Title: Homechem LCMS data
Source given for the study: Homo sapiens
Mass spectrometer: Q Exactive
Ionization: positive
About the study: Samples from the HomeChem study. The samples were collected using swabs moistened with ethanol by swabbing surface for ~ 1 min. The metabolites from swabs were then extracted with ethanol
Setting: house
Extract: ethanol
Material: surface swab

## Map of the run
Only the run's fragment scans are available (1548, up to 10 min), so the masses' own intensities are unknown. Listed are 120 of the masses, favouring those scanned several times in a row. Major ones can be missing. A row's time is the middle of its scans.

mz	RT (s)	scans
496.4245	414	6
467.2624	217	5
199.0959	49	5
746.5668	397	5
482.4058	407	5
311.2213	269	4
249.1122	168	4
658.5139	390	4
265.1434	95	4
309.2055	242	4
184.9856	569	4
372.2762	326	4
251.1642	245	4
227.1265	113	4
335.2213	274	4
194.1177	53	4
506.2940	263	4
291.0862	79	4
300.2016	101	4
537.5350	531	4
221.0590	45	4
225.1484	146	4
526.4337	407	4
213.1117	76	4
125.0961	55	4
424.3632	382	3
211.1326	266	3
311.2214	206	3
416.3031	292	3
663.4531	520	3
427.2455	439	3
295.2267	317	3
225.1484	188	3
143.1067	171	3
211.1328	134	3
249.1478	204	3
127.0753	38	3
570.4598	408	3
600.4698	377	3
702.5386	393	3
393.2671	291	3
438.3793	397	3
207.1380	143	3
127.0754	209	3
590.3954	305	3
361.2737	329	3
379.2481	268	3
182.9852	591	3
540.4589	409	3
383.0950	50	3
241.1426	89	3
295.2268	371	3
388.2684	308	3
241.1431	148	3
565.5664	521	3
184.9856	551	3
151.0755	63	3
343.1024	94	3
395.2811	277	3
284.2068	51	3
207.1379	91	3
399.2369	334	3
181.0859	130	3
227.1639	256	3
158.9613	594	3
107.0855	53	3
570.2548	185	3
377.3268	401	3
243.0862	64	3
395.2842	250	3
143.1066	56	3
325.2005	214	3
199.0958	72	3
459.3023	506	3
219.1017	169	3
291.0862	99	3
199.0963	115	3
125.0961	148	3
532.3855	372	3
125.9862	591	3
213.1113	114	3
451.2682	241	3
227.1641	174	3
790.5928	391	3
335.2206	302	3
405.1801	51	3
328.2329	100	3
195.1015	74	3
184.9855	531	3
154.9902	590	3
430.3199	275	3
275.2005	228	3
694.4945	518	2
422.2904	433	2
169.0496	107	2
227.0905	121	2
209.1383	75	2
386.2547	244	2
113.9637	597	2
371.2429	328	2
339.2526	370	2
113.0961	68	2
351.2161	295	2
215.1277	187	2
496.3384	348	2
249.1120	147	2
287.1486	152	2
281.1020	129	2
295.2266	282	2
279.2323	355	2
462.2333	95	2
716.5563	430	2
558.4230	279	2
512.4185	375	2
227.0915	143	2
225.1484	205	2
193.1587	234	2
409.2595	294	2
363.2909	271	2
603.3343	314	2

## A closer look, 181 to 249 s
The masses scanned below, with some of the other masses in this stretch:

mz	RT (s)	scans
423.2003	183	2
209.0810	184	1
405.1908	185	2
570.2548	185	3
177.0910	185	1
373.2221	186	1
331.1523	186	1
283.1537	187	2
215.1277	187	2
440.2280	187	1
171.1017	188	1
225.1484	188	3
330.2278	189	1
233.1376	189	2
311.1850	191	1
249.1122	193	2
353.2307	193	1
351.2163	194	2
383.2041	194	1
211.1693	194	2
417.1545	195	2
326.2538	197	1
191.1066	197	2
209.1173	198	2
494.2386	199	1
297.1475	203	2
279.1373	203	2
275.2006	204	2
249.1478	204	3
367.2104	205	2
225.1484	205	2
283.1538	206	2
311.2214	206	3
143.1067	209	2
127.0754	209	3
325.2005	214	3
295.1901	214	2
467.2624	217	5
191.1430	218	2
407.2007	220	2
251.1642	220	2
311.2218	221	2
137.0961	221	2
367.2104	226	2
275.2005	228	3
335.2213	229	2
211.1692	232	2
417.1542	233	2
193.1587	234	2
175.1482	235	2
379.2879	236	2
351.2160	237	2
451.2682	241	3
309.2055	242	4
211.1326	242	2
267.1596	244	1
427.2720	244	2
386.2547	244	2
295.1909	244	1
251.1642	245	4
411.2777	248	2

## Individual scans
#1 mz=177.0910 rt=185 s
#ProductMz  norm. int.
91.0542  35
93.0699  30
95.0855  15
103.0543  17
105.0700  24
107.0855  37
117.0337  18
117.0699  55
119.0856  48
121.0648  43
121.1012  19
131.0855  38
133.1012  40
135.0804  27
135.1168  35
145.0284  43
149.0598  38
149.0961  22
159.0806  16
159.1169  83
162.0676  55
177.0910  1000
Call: The ion is C11H13O2+. Confidence 1.00.
Structure candidates for C11H14O3 [M+H-H2O]+, most likely first: Methoxyeugenol, C=CCc1cc(OC)c(O)c(OC)c1 (0.11) | other (0.89)
Peaks: 177.0910 = C11H13O2+ precursor | 162.0676 = C10H10O2+• | 159.0806 = C11H11O+ (H2O lost) | 149.0961 = C10H13O+ (CO lost) | 149.0598 = C9H9O2+ (C2H4 lost) | 133.1012 = C10H13+ (CO2 lost) | 131.0855 = C10H11+ (CH2O2 lost) | 121.0648 = C8H9O+ (C3H4O lost) | 119.0856 = C9H11+ (C2H2O2 lost) | 117.0699 = C9H9+ (C2H4O2 lost) | 117.0337 = C8H5O+ (C3H8O lost) | 107.0855 = C8H11+ (C3H2O2 lost) | 105.0700 = C8H9+ (C3H4O2 lost) | 103.0543 = C8H7+ (C3H6O2 lost) | 95.0855 = C7H11+ (C4H2O2 lost) | 93.0699 = C7H9+ (C4H4O2 lost) | 91.0542 = C7H7+ (C4H6O2 lost)

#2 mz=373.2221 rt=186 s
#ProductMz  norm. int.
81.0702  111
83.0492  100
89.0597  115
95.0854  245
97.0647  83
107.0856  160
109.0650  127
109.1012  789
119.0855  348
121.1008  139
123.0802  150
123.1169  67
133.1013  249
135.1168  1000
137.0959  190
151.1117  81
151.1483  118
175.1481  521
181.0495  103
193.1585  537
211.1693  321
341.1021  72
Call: Likely formula C19H32O7 ([M+H]+, ion C19H33O7+). Confidence 0.96. Class: Fatty Acyls.
Structure candidates for C19H32O7 [M+H]+, most likely first: CC1=CC(=O)CC(C)(C)C1CCC(C)OC1OC(CO)C(O)C(O)C1O (0.12) | other (0.88)
Peaks: 211.1693 = C13H23O2+ | 193.1585 = C13H21O+ | 181.0495 = C9H9O4+ | 175.1481 = C13H19+ | 151.1483 = C11H19+ | 151.1117 = C10H15O+ | 137.0959 = C9H13O+ | 135.1168 = C10H15+ | 133.1013 = C10H13+ | 123.1169 = C9H15+ | 123.0802 = C8H11O+ | 119.0855 = C9H11+ | 109.1012 = C8H13+ | 109.0650 = C7H9O+ | 107.0856 = C8H11+ | 97.0647 = C6H9O+ | 95.0854 = C7H11+ | 89.0597 = C4H9O2+ | 83.0492 = C5H7O+ | 81.0702 = C6H9+

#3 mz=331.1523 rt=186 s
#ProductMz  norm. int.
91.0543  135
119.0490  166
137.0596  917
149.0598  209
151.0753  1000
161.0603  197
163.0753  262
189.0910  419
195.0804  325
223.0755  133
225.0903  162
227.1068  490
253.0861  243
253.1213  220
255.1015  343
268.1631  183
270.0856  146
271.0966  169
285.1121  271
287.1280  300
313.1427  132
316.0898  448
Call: Likely formula C19H22O5 ([M+H]+, ion C19H23O5+). Confidence 0.90.
Peaks: 313.1427 = C19H21O4+ (H2O lost) | 287.1280 = C17H19O4+ (C2H4O lost) | 285.1121 = C17H17O4+ (C2H6O lost) | 271.0966 = C16H15O4+ (C3H8O lost) | 255.1015 = C16H15O3+ (C3H8O2 lost) | 253.1213 = C17H17O2+ (C2H6O3 lost) | 253.0861 = C16H13O3+ | 227.1068 = C15H15O2+ | 225.0903 = C15H13O2+ | 195.0804 = C14H11O+ | 189.0910 = C12H13O2+ | 163.0753 = C10H11O2+ | 161.0603 = C10H9O2+ | 151.0753 = C9H11O2+ | 149.0598 = C9H9O2+ | 137.0596 = C8H9O2+ | 119.0490 = C8H7O+ | 91.0543 = C7H7+

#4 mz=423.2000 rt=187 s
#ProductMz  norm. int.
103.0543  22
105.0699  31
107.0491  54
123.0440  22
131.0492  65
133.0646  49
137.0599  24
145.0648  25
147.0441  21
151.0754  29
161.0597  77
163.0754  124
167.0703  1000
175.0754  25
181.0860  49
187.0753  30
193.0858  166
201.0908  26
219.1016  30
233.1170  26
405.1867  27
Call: Tentatively 5,5'-Dimethoxysecoisolariciresinol, COc1cc(CC(CO)C(CO)Cc2cc(OC)c(O)c(OC)c2)cc(OC)c1O (C22H30O8, [M+H]+). Confidence 0.56. Class: Dibenzylbutane lignans.
Structure candidates for C22H30O8 [M+H]+, most likely first: 5,5'-Dimethoxysecoisolariciresinol, COc1cc(CC(CO)C(CO)Cc2cc(OC)c(O)c(OC)c2)cc(OC)c1O (0.56) | COc1cc(CC(O)C(O)CC(O)CCc2cc(OC)c(O)c(OC)c2)ccc1O (0.04) | other (0.40)
Peaks: 193.0858 = C11H13O3+ | 181.0860 = C10H13O3+ | 167.0703 = C9H11O3+ | 163.0754 = C10H11O2+ | 161.0597 = C10H9O2+ | 133.0646 = C9H9O+ | 131.0492 = C9H7O+ | 107.0491 = C7H7O+

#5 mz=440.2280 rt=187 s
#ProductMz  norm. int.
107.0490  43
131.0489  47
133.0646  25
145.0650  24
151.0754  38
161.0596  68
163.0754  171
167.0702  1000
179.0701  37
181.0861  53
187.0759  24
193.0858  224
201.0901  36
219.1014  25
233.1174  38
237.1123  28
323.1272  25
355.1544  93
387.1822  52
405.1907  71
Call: Appears at about the same time as scan 4, and together they fit one molecule, C22H30O8, as [M+H]+ there and [M+NH4]+ here. Tentatively 5,5'-Dimethoxysecoisolariciresinol, COc1cc(CC(CO)C(CO)Cc2cc(OC)c(O)c(OC)c2)cc(OC)c1O (C22H30O8, [M+NH4]+). Confidence 0.54. Class: Dibenzylbutane lignans.
Structure candidates for C22H30O8 [M+NH4]+, most likely first: 5,5'-Dimethoxysecoisolariciresinol, COc1cc(CC(CO)C(CO)Cc2cc(OC)c(O)c(OC)c2)cc(OC)c1O (0.54) | other (0.46)
Peaks: 405.1907 = C22H29O7+ (H2O + NH3 lost) | 355.1544 = C21H23O5+ | 193.0858 = C11H13O3+ | 181.0861 = C10H13O3+ | 167.0702 = C9H11O3+ | 163.0754 = C10H11O2+ | 161.0596 = C10H9O2+ | 131.0489 = C9H7O+ | 107.0490 = C7H7O+

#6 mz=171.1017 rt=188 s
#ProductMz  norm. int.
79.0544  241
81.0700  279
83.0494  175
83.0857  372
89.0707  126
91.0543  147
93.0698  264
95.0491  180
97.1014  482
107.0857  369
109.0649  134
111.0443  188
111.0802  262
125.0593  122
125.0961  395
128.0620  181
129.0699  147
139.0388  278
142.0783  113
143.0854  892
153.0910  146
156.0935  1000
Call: Likely formula C9H14O3 ([M+H]+, ion C9H15O3+). Confidence 0.75.
Peaks: 153.0910 = C9H13O2+ (H2O lost) | 125.0593 = C7H9O2+ (C2H6O lost) | 111.0802 = C7H11O+ (C2H4O2 lost) | 111.0443 = C6H7O2+ (C3H8O lost) | 109.0649 = C7H9O+ (C2H6O2 lost) | 107.0857 = C8H11+ (CH2O2 + H2O lost) | 97.1014 = C7H13+ (C2H2O3 lost) | 95.0491 = C6H7O+ (C3H8O2 lost) | 93.0698 = C7H9+ (C2H6O3 lost) | 91.0543 = C7H7+ | 83.0857 = C6H11+ (C3H4O3 lost) | 83.0494 = C5H7O+ (C4H8O2 lost) | 81.0700 = C6H9+ (C3H6O3 lost) | 79.0544 = C6H7+ (C3H8O3 lost)

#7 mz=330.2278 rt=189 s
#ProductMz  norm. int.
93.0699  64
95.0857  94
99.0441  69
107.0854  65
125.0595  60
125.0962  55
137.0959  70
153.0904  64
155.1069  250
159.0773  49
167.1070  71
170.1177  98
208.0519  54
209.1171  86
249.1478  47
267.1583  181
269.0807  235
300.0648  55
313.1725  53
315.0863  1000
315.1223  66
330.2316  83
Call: Ion formula probably C17H32NO5+. This scan alone may not settle the call. Much of the strong signal is not assigned to this ion.

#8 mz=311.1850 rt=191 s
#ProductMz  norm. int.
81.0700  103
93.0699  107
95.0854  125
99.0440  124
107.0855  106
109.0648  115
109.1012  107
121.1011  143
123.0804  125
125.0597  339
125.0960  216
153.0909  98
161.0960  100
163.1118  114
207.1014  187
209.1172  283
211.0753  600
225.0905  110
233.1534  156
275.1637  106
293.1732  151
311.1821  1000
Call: Reads as calcium adduct ion (CaC11H31N2O5+). Confidence 0.59.

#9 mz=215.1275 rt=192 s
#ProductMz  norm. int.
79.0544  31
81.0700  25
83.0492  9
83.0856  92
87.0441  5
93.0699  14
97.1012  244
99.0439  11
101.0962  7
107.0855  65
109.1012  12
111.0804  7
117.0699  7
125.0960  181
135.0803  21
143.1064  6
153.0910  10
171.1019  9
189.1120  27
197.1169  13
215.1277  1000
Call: Tentatively Ethylene azelate, O=C1CCCCCCCC(=O)OCCO1 (C11H18O4, [M+H]+). Confidence 0.52.
Structure candidates, most likely first: Ethylene azelate, O=C1CCCCCCCC(=O)OCCO1 as [M+H]+ (0.52) | 9-(2-hydroxyethoxy)-9-oxononanoic acid, O=C(O)CCCCCCCC(=O)OCCO as [M+H-H2O]+ (in silico) (0.05) | other (0.43)
Peaks: 215.1277 = C11H19O4+ precursor | 197.1169 = C11H17O3+ (H2O lost) | 189.1120 = C9H17O4+ (C2H2 lost) | 109.1012 = C8H13+ | 107.0855 = C8H11+ | 99.0439 = C5H7O2+ | 97.1012 = C7H13+ | 93.0699 = C7H9+ | 83.0856 = C6H11+ | 81.0700 = C6H9+ | 79.0544 = C6H7+

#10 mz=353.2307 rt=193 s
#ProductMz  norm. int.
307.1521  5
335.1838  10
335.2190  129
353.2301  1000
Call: Ion formula probably C18H34NaO5+. This scan alone may not settle the call. Confidence 0.85.
Peaks: 353.2301 = C18H34NaO5+ precursor | 335.2190 = C18H32NaO4+ (H2O lost)

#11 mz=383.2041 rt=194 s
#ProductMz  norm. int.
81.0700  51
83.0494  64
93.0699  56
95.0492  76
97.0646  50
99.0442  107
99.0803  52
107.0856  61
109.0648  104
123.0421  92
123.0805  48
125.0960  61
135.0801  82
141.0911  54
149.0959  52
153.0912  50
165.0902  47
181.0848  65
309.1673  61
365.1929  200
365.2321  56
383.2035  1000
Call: Likely formula C18H32O7 ([M+Na]+, ion C18H32NaO7+). This scan alone may not settle the call. Confidence 0.74.
Peaks: 383.2035 = C18H32NaO7+ precursor | 365.1929 = C18H30NaO6+ (H2O lost) | 309.1673 = C15H26NaO5+ (C3H6O2 lost) | 165.0902 = C10H13O2+ | 153.0912 = C9H13O2+ | 149.0959 = C10H13O+ | 141.0911 = C8H13O2+ | 123.0805 = C8H11O+ | 123.0421 = C5H8NaO2+ | 109.0648 = C7H9O+ | 107.0856 = C8H11+ | 99.0803 = C6H11O+ | 99.0442 = C5H7O2+ | 97.0646 = C6H9O+ | 95.0492 = C6H7O+ | 93.0699 = C7H9+ | 83.0494 = C5H7O+ | 81.0700 = C6H9+

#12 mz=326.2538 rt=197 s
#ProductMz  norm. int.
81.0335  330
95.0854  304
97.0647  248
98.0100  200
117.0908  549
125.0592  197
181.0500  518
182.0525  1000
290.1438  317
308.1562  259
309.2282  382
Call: The ion is C15H36NO6+. This ion alone may not settle the call.

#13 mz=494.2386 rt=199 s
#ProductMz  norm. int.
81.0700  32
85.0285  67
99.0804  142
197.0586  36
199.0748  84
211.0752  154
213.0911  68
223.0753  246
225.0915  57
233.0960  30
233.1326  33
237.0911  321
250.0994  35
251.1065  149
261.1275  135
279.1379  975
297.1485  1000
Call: [M+NH4]+ of C25H32O9; a weak lead is OCC1OC(OC2CCc3ccc(O)c(c3)-c3cc(ccc3O)CCC(O)C2)C(O)C(O)C1O or something close to it. Confidence 0.51.
Structure candidates for C25H32O9 [M+NH4]+, most likely first: OCC1OC(OC2CCc3ccc(O)c(c3)-c3cc(ccc3O)CCC(O)C2)C(O)C(O)C1O (0.26) | other (0.74)
Peaks: 297.1485 = C19H21O3+ | 261.1275 = C19H17O+ | 251.1065 = C17H15O2+ | 237.0911 = C16H13O2+ | 225.0915 = C15H13O2+ | 223.0753 = C15H11O2+ | 213.0911 = C14H13O2+ | 211.0752 = C14H11O2+ | 199.0748 = C13H11O2+ | 99.0804 = C6H11O+ | 85.0285 = C4H5O2+

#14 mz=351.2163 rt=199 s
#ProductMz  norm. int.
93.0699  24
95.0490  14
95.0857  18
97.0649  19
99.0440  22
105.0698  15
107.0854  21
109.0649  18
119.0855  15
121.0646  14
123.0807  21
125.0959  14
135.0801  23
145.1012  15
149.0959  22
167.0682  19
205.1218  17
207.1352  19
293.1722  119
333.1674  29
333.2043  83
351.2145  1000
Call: The ion is C20H31O5+. This scan alone may not settle the call. Confidence 0.98.
Peaks: 351.2145 = C20H31O5+ precursor | 205.1218 = C13H17O2+ | 149.0959 = C10H13O+ | 145.1012 = C11H13+ | 123.0807 = C8H11O+ | 121.0646 = C8H9O+ | 119.0855 = C9H11+ | 109.0649 = C7H9O+ | 107.0854 = C8H11+ | 105.0698 = C8H9+ | 99.0440 = C5H7O2+ | 97.0649 = C6H9O+ | 95.0857 = C7H11+ | 95.0490 = C6H7O+ | 93.0699 = C7H9+

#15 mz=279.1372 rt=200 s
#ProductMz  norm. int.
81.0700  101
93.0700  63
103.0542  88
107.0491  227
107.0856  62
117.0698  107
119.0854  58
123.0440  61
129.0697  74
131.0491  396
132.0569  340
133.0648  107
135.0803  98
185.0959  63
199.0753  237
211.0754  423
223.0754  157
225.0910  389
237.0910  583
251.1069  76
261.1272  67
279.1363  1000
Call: Likely formula C19H18O2 ([M+H]+, ion C19H19O2+). Confidence 0.81.
Structure candidates, most likely first: Oc1ccc2cc1Oc1ccc(cc1)CCC=CC=CC2 as [M+H]+ (0.26) | Oc1ccc2cc1Oc1ccc(cc1)CCC=CC(O)CC2 as [M+H-H2O]+ (0.04) | other (0.70)
Peaks: 279.1363 = C19H19O2+ precursor | 261.1272 = C19H17O+ (H2O lost) | 251.1069 = C17H15O2+ (C2H4 lost) | 237.0910 = C16H13O2+ (C3H6 lost) | 225.0910 = C15H13O2+ (C4H6 lost) | 223.0754 = C15H11O2+ (C4H8 lost) | 211.0754 = C14H11O2+ (C5H8 lost) | 199.0753 = C13H11O2+ (C6H8 lost) | 185.0959 = C13H13O+ (C6H6O lost) | 133.0648 = C9H9O+ | 132.0569 = C9H8O+• | 131.0491 = C9H7O+ | 129.0697 = C10H9+ | 123.0440 = C7H7O2+ | 119.0854 = C9H11+ | 117.0698 = C9H9+ | 107.0856 = C8H11+ | 107.0491 = C7H7O+ | 103.0542 = C8H7+ | 93.0700 = C7H9+ | 81.0700 = C6H9+

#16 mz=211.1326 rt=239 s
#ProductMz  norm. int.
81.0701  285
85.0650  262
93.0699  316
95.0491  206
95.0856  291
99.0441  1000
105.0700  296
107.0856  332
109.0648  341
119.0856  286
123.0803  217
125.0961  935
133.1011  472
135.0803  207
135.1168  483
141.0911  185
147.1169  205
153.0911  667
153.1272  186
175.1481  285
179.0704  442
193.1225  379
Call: The ion is C12H19O3+. Confidence 1.00.
Peaks: 193.1225 = C12H17O2+ (H2O lost) | 153.1272 = C10H17O+ (C2H2O2 lost) | 153.0911 = C9H13O2+ (C3H6O lost) | 147.1169 = C11H15+ (CH2O2 + H2O lost) | 141.0911 = C8H13O2+ (C4H6O lost) | 135.1168 = C10H15+ (C2H4O3 lost) | 133.1011 = C10H13+ (C2H6O3 lost) | 123.0803 = C8H11O+ (C4H8O2 lost) | 119.0856 = C9H11+ (C3H8O3 lost) | 109.0648 = C7H9O+ | 107.0856 = C8H11+ | 105.0700 = C8H9+ | 99.0441 = C5H7O2+ | 95.0856 = C7H11+ | 95.0491 = C6H7O+ | 93.0699 = C7H9+ | 85.0650 = C5H9O+ | 81.0701 = C6H9+

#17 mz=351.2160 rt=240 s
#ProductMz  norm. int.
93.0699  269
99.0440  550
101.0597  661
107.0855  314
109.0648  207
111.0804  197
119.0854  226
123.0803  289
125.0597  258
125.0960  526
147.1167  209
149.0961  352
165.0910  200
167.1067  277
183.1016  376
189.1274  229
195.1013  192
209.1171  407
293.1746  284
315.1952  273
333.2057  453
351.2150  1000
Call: The ion is C20H31O5+. Confidence 1.00.
Peaks: 351.2150 = C20H31O5+ precursor | 333.2057 = C20H29O4+ (H2O lost) | 315.1952 = C20H27O3+ (2 H2O lost) | 293.1746 = C17H25O4+ (C3H6O lost) | 209.1171 = C12H17O3+ | 195.1013 = C11H15O3+ | 189.1274 = C13H17O+ | 183.1016 = C10H15O3+ | 167.1067 = C10H15O2+ | 165.0910 = C10H13O2+ | 149.0961 = C10H13O+ | 147.1167 = C11H15+ | 125.0597 = C7H9O2+ | 123.0803 = C8H11O+ | 119.0854 = C9H11+ | 111.0804 = C7H11O+ | 109.0648 = C7H9O+ | 107.0855 = C8H11+ | 101.0597 = C5H9O2+ | 99.0440 = C5H7O2+ | 93.0699 = C7H9+

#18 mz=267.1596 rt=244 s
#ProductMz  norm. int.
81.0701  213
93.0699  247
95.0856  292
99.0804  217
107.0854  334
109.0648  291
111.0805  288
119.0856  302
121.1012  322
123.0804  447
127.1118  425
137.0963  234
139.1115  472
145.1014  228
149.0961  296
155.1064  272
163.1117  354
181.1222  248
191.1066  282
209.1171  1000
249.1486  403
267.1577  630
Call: The ion is C15H23O4+. Confidence 1.00.
Peaks: 267.1577 = C15H23O4+ precursor | 249.1486 = C15H21O3+ (H2O lost) | 209.1171 = C12H17O3+ (C3H6O lost) | 191.1066 = C12H15O2+ (C3H8O2 lost) | 181.1222 = C11H17O2+ (C4H6O2 lost) | 163.1117 = C11H15O+ | 155.1064 = C9H15O2+ | 149.0961 = C10H13O+ | 145.1014 = C11H13+ | 139.1115 = C9H15O+ | 137.0963 = C9H13O+ | 127.1118 = C8H15O+ | 123.0804 = C8H11O+ | 119.0856 = C9H11+ | 111.0805 = C7H11O+ | 109.0648 = C7H9O+ | 107.0854 = C8H11+ | 99.0804 = C6H11O+ | 95.0856 = C7H11+ | 93.0699 = C7H9+ | 81.0701 = C6H9+

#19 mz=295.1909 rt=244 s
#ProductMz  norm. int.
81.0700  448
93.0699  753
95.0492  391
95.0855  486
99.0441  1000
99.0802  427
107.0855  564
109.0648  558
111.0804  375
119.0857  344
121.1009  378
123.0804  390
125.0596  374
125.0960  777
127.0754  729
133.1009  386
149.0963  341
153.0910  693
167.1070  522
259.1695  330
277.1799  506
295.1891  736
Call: Likely formula C17H26O4 ([M+H]+, ion C17H27O4+). Confidence 0.88.
Peaks: 295.1891 = C17H27O4+ precursor | 277.1799 = C17H25O3+ (H2O lost) | 259.1695 = C17H23O2+ (2 H2O lost) | 167.1070 = C10H15O2+ | 153.0910 = C9H13O2+ | 149.0963 = C10H13O+ | 133.1009 = C10H13+ | 127.0754 = C7H11O2+ | 125.0596 = C7H9O2+ | 123.0804 = C8H11O+ | 119.0857 = C9H11+ | 111.0804 = C7H11O+ | 109.0648 = C7H9O+ | 107.0855 = C8H11+ | 99.0802 = C6H11O+ | 99.0441 = C5H7O2+ | 95.0855 = C7H11+ | 95.0492 = C6H7O+ | 93.0699 = C7H9+ | 81.0700 = C6H9+

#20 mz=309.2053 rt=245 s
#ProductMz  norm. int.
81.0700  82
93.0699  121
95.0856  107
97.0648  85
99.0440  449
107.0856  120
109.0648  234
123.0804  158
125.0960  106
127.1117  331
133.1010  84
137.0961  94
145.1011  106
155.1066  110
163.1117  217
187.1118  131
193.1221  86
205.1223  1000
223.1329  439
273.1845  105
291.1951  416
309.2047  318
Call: The ion is C18H29O4+. Confidence 0.99.
Peaks: 309.2047 = C18H29O4+ precursor | 291.1951 = C18H27O3+ (H2O lost) | 273.1845 = C18H25O2+ (2 H2O lost) | 223.1329 = C13H19O3+ (C5H10O lost) | 205.1223 = C13H17O2+ | 193.1221 = C12H17O2+ | 163.1117 = C11H15O+ | 155.1066 = C9H15O2+ | 145.1011 = C11H13+ | 137.0961 = C9H13O+ | 133.1010 = C10H13+ | 127.1117 = C8H15O+ | 123.0804 = C8H11O+ | 109.0648 = C7H9O+ | 107.0856 = C8H11+ | 99.0440 = C5H7O2+ | 97.0648 = C6H9O+ | 95.0856 = C7H11+ | 93.0699 = C7H9+ | 81.0700 = C6H9+

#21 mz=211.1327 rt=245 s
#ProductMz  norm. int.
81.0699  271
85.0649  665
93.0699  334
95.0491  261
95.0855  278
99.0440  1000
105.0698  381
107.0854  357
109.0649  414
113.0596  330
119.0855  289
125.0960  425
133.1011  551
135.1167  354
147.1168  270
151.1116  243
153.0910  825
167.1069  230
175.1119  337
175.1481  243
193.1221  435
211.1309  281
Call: The ion is C12H19O3+. Confidence 1.00.
Peaks: 211.1309 = C12H19O3+ precursor | 193.1221 = C12H17O2+ (H2O lost) | 175.1119 = C12H15O+ (2 H2O lost) | 167.1069 = C10H15O2+ (C2H4O lost) | 153.0910 = C9H13O2+ (C3H6O lost) | 151.1116 = C10H15O+ (C2H4O2 lost) | 147.1168 = C11H15+ (CH2O2 + H2O lost) | 135.1167 = C10H15+ (C2H4O3 lost) | 133.1011 = C10H13+ (C2H6O3 lost) | 119.0855 = C9H11+ (C3H8O3 lost) | 113.0596 = C6H9O2+ (C6H10O lost) | 109.0649 = C7H9O+ | 107.0854 = C8H11+ | 105.0698 = C8H9+ | 99.0440 = C5H7O2+ | 95.0855 = C7H11+ | 95.0491 = C6H7O+ | 93.0699 = C7H9+ | 85.0649 = C5H9O+ | 81.0699 = C6H9+

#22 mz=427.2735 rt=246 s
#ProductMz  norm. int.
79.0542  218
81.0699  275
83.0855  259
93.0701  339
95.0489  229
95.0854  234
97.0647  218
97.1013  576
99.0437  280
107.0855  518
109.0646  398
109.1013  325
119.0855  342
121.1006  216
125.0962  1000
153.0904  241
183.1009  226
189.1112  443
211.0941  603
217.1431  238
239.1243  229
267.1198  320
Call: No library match. Formula: undetermined. Fragments with one fitting formula: 119.0855 C9H11+, 109.1013 C8H13+, 109.0646 C7H9O+, 107.0855 C8H11+, 99.0437 C5H7O2+, 97.1013 C7H13+, 97.0647 C6H9O+, 95.0854 C7H11+, 95.0489 C6H7O+, 93.0701 C7H9+, 83.0855 C6H11+, 81.0699 C6H9+, 79.0542 C6H7+.

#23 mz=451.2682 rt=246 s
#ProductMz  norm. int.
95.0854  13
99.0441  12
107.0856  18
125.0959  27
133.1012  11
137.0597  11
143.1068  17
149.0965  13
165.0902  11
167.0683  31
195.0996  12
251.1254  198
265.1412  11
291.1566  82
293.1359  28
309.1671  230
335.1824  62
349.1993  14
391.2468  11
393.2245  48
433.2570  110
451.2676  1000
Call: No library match. Candidate ion formulas, none certain: C23H40NaO7+, score 0.31. Neutral losses: H2O to 433.2570. Fragments with one fitting formula: 149.0965 C10H13O+, 143.1068 C8H15O2+, 107.0856 C8H11+, 99.0441 C5H7O2+, 95.0854 C7H11+.

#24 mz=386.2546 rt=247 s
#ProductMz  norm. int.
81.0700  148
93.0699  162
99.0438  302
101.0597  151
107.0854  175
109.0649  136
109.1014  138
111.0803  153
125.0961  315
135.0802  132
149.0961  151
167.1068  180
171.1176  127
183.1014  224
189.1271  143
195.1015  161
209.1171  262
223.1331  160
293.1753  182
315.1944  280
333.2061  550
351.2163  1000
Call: Ion formula probably C20H36NO6+. Confidence 0.85.
Peaks: 351.2163 = C20H31O5+ (H2O + NH3 lost) | 333.2061 = C20H29O4+ (2 H2O + NH3 lost) | 315.1944 = C20H27O3+ | 293.1753 = C17H25O4+ | 223.1331 = C13H19O3+ | 209.1171 = C12H17O3+ | 195.1015 = C11H15O3+ | 189.1271 = C13H17O+ | 183.1014 = C10H15O3+ | 171.1176 = C13H15+ | 167.1068 = C10H15O2+ | 149.0961 = C10H13O+ | 111.0803 = C7H11O+ | 109.1014 = C8H13+ | 109.0649 = C7H9O+ | 107.0854 = C8H11+ | 101.0597 = C5H9O2+ | 99.0438 = C5H7O2+ | 93.0699 = C7H9+ | 81.0700 = C6H9+

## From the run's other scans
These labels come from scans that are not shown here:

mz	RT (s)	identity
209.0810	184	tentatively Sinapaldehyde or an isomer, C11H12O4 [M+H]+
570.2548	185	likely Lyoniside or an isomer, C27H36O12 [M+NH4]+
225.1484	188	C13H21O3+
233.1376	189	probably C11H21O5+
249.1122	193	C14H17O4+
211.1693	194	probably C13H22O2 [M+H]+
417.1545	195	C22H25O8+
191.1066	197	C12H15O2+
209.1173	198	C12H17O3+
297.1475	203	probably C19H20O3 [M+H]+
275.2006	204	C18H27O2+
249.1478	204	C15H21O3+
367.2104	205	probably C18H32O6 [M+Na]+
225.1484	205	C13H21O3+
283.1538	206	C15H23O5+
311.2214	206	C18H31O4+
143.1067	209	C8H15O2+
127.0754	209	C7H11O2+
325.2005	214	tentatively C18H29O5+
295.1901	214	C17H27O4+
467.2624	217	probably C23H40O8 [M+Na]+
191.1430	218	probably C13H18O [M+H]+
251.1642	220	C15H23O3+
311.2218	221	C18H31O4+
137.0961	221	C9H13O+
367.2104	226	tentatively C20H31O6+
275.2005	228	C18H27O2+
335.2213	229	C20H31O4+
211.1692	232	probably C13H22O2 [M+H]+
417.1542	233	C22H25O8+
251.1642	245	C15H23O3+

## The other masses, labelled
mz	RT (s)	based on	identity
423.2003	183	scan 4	tentatively 5,5'-Dimethoxysecoisolariciresinol, C22H30O8 [M+H]+
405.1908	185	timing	probably [M+H-H2O]+ of the molecule that gives 423.2003 (tentatively 5,5'-Dimethoxysecoisolariciresinol)
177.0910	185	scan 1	C11H13O2+
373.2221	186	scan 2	probably C19H32O7 [M+H]+
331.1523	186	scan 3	probably C19H22O5 [M+H]+
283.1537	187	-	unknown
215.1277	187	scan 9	tentatively Ethylene azelate, C11H18O4 [M+H]+, usually a lab contaminant
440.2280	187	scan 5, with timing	probably [M+NH4]+ of the molecule that gives 423.2003 (tentatively 5,5'-Dimethoxysecoisolariciresinol)
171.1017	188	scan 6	probably C9H14O3 [M+H]+
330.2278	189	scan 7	tentatively C17H32NO5+ (the spectrum may be mixed)
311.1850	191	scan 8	probably a calcium adduct ion
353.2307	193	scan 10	tentatively C18H34NaO5+
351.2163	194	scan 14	probably C20H31O5+
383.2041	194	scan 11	probably C18H32O7 [M+Na]+
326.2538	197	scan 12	probably C15H36NO6+
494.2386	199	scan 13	tentatively OCC1OC(OC2CCc3ccc(O)c(c3)-c3cc(ccc3O)CCC(O)C2)C(O)C(O)C1O or an isomer, C25H32O9 [M+NH4]+
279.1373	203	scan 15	probably C19H18O2 [M+H]+
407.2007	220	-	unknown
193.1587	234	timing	probably [M+H-H2O]+ of the molecule that gives 211.1692 (C13H22O2)
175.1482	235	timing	probably [M+H-2H2O]+ of the molecule that gives 211.1692 (C13H22O2)
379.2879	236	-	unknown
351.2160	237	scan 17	C20H31O5+
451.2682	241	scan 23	unknown
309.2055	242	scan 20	C18H29O4+
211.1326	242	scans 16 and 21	C12H19O3+
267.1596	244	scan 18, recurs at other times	C15H23O4+ (perhaps background, or a peak's tail)
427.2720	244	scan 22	unknown
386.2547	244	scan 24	tentatively C20H36NO6+
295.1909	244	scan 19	probably C17H26O4 [M+H]+
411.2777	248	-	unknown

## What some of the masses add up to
- At 183 s, 3 masses probably come from one molecule, tentatively 5,5'-Dimethoxysecoisolariciresinol (C22H30O8): 423.2003 [M+H]+, 440.2280 [M+NH4]+ and 405.1908 [M+H-H2O]+.
- At 232 s, 3 masses probably come from one molecule, C13H22O2: 211.1692 [M+H]+, 193.1587 [M+H-H2O]+ and 175.1482 [M+H-2H2O]+.